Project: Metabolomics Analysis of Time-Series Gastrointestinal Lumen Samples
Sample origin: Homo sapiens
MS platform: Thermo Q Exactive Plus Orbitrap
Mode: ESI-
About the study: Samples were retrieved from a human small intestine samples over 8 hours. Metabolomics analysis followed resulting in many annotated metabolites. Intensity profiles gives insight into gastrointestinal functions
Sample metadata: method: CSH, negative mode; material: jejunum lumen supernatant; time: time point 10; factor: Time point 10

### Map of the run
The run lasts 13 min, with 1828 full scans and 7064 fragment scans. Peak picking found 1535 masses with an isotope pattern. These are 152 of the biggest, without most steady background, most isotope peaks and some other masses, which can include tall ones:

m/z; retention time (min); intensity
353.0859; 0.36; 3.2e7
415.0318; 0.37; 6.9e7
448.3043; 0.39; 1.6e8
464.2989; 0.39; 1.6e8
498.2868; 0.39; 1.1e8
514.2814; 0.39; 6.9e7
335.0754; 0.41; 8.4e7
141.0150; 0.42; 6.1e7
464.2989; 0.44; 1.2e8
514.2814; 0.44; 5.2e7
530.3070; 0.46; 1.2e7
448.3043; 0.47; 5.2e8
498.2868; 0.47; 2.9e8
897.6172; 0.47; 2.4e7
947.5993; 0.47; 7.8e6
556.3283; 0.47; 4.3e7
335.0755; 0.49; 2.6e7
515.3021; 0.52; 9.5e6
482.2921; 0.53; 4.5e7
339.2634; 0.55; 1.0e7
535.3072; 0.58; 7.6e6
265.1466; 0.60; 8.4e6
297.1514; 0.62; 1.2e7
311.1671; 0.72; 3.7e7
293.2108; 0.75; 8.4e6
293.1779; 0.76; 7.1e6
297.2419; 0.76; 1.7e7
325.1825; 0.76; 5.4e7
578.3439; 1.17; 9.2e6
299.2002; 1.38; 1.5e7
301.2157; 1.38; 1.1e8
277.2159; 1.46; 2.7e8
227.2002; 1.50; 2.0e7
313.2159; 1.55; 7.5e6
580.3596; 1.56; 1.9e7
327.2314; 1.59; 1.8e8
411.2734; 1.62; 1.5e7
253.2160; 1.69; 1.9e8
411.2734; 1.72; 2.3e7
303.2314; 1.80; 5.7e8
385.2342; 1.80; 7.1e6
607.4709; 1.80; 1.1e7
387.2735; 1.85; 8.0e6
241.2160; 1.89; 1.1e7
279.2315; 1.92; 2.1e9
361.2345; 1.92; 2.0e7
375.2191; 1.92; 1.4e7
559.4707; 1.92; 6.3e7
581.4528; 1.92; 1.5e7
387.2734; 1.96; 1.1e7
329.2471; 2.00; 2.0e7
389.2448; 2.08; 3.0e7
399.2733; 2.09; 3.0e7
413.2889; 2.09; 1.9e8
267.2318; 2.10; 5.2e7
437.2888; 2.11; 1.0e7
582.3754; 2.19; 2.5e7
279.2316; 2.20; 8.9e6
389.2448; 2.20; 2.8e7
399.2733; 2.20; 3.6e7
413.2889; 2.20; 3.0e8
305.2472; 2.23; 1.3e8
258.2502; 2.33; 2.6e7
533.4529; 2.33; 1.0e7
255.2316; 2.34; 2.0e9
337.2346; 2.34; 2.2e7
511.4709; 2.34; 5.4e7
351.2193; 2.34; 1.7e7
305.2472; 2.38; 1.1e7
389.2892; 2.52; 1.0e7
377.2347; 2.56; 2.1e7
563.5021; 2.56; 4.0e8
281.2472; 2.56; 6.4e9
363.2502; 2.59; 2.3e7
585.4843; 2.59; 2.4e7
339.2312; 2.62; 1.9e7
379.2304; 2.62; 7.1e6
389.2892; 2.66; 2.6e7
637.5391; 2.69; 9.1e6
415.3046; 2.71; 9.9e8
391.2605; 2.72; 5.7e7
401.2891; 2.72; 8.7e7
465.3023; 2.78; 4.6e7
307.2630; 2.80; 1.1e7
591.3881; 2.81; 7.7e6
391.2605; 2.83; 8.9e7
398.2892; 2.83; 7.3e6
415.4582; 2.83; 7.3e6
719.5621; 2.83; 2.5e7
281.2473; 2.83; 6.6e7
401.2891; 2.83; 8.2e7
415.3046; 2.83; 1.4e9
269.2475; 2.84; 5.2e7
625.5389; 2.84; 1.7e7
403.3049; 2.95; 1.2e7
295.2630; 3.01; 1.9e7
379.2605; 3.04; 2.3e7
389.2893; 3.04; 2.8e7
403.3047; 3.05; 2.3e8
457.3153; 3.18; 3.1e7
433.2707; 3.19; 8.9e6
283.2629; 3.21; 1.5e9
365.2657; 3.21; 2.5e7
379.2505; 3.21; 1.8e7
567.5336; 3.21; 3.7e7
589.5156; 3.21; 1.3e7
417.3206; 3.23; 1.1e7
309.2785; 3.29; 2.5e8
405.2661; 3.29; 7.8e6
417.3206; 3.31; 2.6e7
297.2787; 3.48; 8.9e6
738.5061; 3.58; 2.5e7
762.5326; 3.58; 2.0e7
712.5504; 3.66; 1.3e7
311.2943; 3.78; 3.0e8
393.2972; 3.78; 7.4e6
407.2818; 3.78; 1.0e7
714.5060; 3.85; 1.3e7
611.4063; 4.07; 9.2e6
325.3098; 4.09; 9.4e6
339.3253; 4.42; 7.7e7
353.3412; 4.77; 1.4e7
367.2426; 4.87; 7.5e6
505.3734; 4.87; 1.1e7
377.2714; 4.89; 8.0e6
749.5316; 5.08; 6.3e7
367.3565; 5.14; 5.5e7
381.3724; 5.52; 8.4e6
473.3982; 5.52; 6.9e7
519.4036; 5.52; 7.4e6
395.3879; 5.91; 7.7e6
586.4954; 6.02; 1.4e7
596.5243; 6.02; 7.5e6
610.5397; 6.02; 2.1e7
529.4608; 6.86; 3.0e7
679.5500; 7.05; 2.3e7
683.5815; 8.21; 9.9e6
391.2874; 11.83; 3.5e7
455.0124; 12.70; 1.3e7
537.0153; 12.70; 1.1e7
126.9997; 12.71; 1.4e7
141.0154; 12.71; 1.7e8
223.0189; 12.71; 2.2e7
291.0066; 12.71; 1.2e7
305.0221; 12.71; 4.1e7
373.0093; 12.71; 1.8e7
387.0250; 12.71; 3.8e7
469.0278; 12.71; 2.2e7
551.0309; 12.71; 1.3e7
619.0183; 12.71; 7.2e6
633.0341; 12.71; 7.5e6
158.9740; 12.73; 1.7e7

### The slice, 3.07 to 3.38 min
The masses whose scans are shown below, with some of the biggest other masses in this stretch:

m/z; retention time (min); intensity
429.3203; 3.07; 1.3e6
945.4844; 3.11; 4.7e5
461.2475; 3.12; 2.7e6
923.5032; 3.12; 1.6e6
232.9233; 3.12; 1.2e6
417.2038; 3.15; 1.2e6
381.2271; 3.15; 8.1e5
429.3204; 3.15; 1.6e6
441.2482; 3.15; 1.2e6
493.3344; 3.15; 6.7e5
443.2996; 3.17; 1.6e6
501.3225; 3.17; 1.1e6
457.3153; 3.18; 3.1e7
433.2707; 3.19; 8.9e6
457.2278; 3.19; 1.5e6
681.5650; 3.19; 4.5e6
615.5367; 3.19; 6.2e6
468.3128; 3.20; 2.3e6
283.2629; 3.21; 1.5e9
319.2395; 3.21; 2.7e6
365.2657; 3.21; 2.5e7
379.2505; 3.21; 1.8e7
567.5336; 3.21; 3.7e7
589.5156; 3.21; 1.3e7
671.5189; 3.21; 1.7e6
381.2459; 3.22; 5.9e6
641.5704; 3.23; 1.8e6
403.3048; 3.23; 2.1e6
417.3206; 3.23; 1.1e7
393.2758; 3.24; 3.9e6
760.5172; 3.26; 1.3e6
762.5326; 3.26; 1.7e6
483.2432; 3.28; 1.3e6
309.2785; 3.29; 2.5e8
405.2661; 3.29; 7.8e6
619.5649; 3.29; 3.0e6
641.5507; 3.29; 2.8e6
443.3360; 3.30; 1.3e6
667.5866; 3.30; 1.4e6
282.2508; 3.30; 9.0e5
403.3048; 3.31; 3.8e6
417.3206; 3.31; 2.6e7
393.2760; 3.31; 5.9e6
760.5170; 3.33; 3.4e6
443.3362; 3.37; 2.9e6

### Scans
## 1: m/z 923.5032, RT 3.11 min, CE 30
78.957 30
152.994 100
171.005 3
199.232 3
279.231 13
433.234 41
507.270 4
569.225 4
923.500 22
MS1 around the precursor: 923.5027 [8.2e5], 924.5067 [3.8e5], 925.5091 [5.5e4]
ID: C45H82O15P2, seen as [M-H]-: *OCC(O)COP(=O)(O)OCC(O)COP(=O)(O)OCC(O)CO* with * = 2 chains, 36:4 in total.
Annotated peaks: 923.500 = precursor | 279.231 = C18H31O2- | 171.005 = C3H8O6P- | 152.994 = C3H6O5P-

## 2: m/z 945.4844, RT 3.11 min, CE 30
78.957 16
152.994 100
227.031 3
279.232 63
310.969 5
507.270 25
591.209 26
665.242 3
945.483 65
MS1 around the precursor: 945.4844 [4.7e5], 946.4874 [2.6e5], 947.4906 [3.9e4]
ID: Elutes with scan 1, and the two masses fit one molecule, C45H82O15P2, as [M-H]- there and [M+Na-2H]- here. [M+Na-2H]- of C45H82O15P2: DLCL 36:4, CCCCCC=CC=CCCCCCCCCC(=O)OCC(O)COP(=O)(O)OCC(O)COP(=O)(O)OCC(O)COC(=O)CCCCCCCCC=CC=CCCCCC, or an isomer much like it. (p = 0.92). Likely class: Glycerophospholipids. This ion alone may not settle the call.
Annotated peaks: 945.483 = precursor | 310.969 = C6H10NaO9P2- | 279.232 = C18H31O2-

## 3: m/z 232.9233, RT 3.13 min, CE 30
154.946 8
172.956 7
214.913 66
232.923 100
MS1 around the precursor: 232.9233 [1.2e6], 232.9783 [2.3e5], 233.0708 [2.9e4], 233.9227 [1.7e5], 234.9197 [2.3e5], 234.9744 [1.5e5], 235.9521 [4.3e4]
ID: Likely inorganic or metal-containing ion. (p = 0.80)

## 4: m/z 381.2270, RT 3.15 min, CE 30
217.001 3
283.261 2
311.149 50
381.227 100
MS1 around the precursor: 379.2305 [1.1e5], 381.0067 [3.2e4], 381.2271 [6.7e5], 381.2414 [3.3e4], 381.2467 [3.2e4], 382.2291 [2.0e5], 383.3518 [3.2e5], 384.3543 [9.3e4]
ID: Best ion formula, uncertain: C21H33O6-. This ion alone may not settle the call. (p = 0.65).
Annotated peaks: 381.227 = precursor | 311.149 = C16H23O6- (loss of C5H10)

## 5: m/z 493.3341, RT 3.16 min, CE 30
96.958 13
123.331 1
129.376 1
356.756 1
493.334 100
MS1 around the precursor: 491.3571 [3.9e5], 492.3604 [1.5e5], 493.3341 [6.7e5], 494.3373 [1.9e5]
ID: Best ion formula, uncertain: C29H49O4S-. A better scan would help confirm this.

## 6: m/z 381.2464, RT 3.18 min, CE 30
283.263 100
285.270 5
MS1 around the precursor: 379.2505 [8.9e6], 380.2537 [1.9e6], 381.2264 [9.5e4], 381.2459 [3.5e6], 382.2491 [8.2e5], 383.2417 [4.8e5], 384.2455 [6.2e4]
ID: Best ion formula, uncertain: C22H35O5-. The selected precursor is its M+2 isotope peak.

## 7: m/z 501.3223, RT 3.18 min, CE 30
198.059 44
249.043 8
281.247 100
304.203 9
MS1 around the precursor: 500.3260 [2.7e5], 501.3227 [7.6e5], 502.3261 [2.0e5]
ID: Best ion formula, uncertain: C30H45O6-. A better scan would help confirm this. (p = 0.82).
Annotated peaks: 281.247 = C18H33O2-

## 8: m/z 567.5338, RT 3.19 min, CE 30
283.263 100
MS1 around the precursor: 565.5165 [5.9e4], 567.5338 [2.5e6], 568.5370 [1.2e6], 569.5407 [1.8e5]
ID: Ion formula C36H71O4-; adduct and structure open. (p = 0.98).
Annotated peaks: 283.263 = C18H35O2-

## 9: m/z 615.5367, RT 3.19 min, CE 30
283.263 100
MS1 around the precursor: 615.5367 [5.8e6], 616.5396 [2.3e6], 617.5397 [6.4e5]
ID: Best ion formula, uncertain: C40H71O4-. A better scan would help confirm this. (p = 0.80).
Annotated peaks: 283.263 = C18H35O2-

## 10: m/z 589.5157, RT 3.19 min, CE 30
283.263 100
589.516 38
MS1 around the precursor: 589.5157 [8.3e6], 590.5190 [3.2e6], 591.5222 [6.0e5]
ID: Ion formula C36H70NaO4-; adduct and structure open. This ion alone may not settle the call. (p = 0.96).
Annotated peaks: 589.516 = precursor | 283.263 = C18H35O2-

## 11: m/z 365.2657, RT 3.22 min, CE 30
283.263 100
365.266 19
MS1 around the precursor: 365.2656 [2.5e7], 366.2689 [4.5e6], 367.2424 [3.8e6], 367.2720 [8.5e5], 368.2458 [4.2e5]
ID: Best ion formula, uncertain: C20H38NaO4-. This ion alone may not settle the call. (p = 0.65).
Annotated peaks: 365.266 = precursor | 283.263 = C18H35O2- (loss of C2H3NaO2)

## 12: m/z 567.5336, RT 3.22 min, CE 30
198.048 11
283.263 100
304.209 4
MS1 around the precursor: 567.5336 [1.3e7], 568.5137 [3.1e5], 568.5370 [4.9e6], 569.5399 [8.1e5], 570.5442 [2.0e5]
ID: Ion formula C36H71O4-; adduct and structure open. (p = 0.98).
Annotated peaks: 283.263 = C18H35O2-

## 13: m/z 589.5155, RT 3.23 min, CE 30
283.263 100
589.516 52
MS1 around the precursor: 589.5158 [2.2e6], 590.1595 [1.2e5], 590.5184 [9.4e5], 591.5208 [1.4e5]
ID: Ion formula C36H70NaO4-; adduct and structure open. This ion alone may not settle the call. (p = 0.96).
Annotated peaks: 589.516 = precursor | 283.263 = C18H35O2-

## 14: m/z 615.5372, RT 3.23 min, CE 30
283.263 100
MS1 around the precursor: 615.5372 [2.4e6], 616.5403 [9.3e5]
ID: Best ion formula, uncertain: C40H71O4-. A better scan would help confirm this. (p = 0.80).
Annotated peaks: 283.263 = C18H35O2-

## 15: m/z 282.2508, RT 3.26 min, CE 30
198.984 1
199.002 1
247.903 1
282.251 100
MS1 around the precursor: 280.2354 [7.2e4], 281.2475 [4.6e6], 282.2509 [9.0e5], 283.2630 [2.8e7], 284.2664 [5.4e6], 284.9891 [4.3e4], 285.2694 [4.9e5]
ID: Best ion formula, uncertain: C18H33O2-. The selected precursor is its M+1 isotope peak.

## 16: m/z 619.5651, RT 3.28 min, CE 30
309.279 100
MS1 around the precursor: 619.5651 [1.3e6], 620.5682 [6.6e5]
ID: Ion formula C40H75O4-; adduct and structure open. A better scan would help confirm this. (p = 0.93).
Annotated peaks: 309.279 = C20H37O2-

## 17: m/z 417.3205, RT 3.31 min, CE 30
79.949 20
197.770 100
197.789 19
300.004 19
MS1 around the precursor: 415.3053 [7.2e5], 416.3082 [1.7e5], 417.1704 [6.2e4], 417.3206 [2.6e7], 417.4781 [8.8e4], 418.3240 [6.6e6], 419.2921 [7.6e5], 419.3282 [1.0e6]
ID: Ion formula C23H45O6-; adduct and structure open. A better scan would help confirm this. Much of the strong signal is not assigned to this ion.

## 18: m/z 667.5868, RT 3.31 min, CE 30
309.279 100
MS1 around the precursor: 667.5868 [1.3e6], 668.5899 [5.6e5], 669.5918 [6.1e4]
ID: Best ion formula, uncertain: C41H79O6-.
Annotated peaks: 309.279 = C20H37O2-

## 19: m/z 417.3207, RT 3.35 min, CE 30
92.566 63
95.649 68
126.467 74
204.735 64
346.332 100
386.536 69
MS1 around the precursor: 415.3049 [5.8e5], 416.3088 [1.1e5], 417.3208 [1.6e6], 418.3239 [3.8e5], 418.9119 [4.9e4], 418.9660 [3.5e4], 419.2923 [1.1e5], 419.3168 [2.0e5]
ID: Ion formula C23H45O6-; adduct and structure open. A better scan would help confirm this. Much of the strong signal is not assigned to this ion.

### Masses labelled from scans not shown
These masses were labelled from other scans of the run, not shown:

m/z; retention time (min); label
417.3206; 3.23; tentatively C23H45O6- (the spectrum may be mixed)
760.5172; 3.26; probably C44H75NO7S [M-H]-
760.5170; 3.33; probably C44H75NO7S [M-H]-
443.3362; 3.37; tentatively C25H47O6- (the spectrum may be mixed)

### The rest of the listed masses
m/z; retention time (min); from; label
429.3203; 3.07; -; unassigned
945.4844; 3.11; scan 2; likely DLCL 36:4 or an isomer, C45H82O15P2 [M+Na-2H]-
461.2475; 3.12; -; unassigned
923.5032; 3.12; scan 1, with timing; probably [M-H]- of the molecule that gives 945.4844 (likely DLCL 36:4 or an isomer)
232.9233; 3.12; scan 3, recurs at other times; probably an inorganic or metal-containing ion (perhaps background, or a peak's tail)
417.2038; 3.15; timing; probably [M+Cl]- of the molecule that gives 381.2271 (tentatively C21H34O6)
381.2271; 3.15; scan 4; tentatively C21H33O6-, which with 441.2482 and 417.2038 fits [M-H]- of C21H34O6
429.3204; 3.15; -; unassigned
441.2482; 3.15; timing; probably [M+CH3COO]- of the molecule that gives 381.2271 (tentatively C21H34O6)
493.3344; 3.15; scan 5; tentatively C29H49O4S-
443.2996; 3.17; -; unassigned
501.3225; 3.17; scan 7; tentatively C30H45O6-
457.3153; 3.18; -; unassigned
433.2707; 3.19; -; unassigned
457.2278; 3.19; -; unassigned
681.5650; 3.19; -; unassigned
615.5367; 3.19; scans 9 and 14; tentatively C40H71O4-
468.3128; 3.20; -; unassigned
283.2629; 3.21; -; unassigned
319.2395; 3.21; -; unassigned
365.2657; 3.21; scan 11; tentatively C20H38NaO4-
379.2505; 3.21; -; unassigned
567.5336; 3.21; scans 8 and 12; C36H71O4-
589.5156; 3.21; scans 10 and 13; probably C36H70NaO4-
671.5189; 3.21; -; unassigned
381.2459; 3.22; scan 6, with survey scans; probably an isotope peak of 379.2505
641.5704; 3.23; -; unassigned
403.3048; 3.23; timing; probably [M+HCOO]- of the molecule that gives 417.3206 (tentatively C21H42O4)
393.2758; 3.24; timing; probably [M+Cl]- of the molecule that gives 417.3206 (tentatively C21H42O4)
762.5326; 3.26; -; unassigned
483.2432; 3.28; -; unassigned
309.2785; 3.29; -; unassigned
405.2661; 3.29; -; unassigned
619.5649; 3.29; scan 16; probably C40H75O4-
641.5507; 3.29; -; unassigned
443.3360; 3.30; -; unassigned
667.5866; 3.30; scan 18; tentatively C41H79O6-
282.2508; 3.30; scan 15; perhaps an isotope peak of C18H33O2-
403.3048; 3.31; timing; probably [M+HCOO]- of the molecule that gives 417.3206 (C21H42O4)
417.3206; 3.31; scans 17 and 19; probably C23H45O6- (the spectrum may be mixed), which with 403.3048 and 393.2760 fits [M+CH3COO]- of C21H42O4
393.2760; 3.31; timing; probably [M+Cl]- of the molecule that gives 417.3206 (C21H42O4)

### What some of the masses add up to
- At 3.11 min, 2 masses probably come from one molecule, likely DLCL 36:4 or an isomer (C45H82O15P2): 945.4844 [M+Na-2H]- and 923.5032 [M-H]-.
- At 3.15 min, 3 masses probably come from one molecule, C21H34O6: 381.2271 [M-H]-, 441.2482 [M+CH3COO]- and 417.2038 [M+Cl]-.
- At 3.23 min, 3 masses probably come from one molecule, C21H42O4: 417.3206 [M+CH3COO]-, 403.3048 [M+HCOO]- and 393.2758 [M+Cl]-.
- At 3.31 min, 3 masses probably come from one molecule, C21H42O4: 417.3206 [M+CH3COO]-, 403.3048 [M+HCOO]- and 393.2760 [M+Cl]-.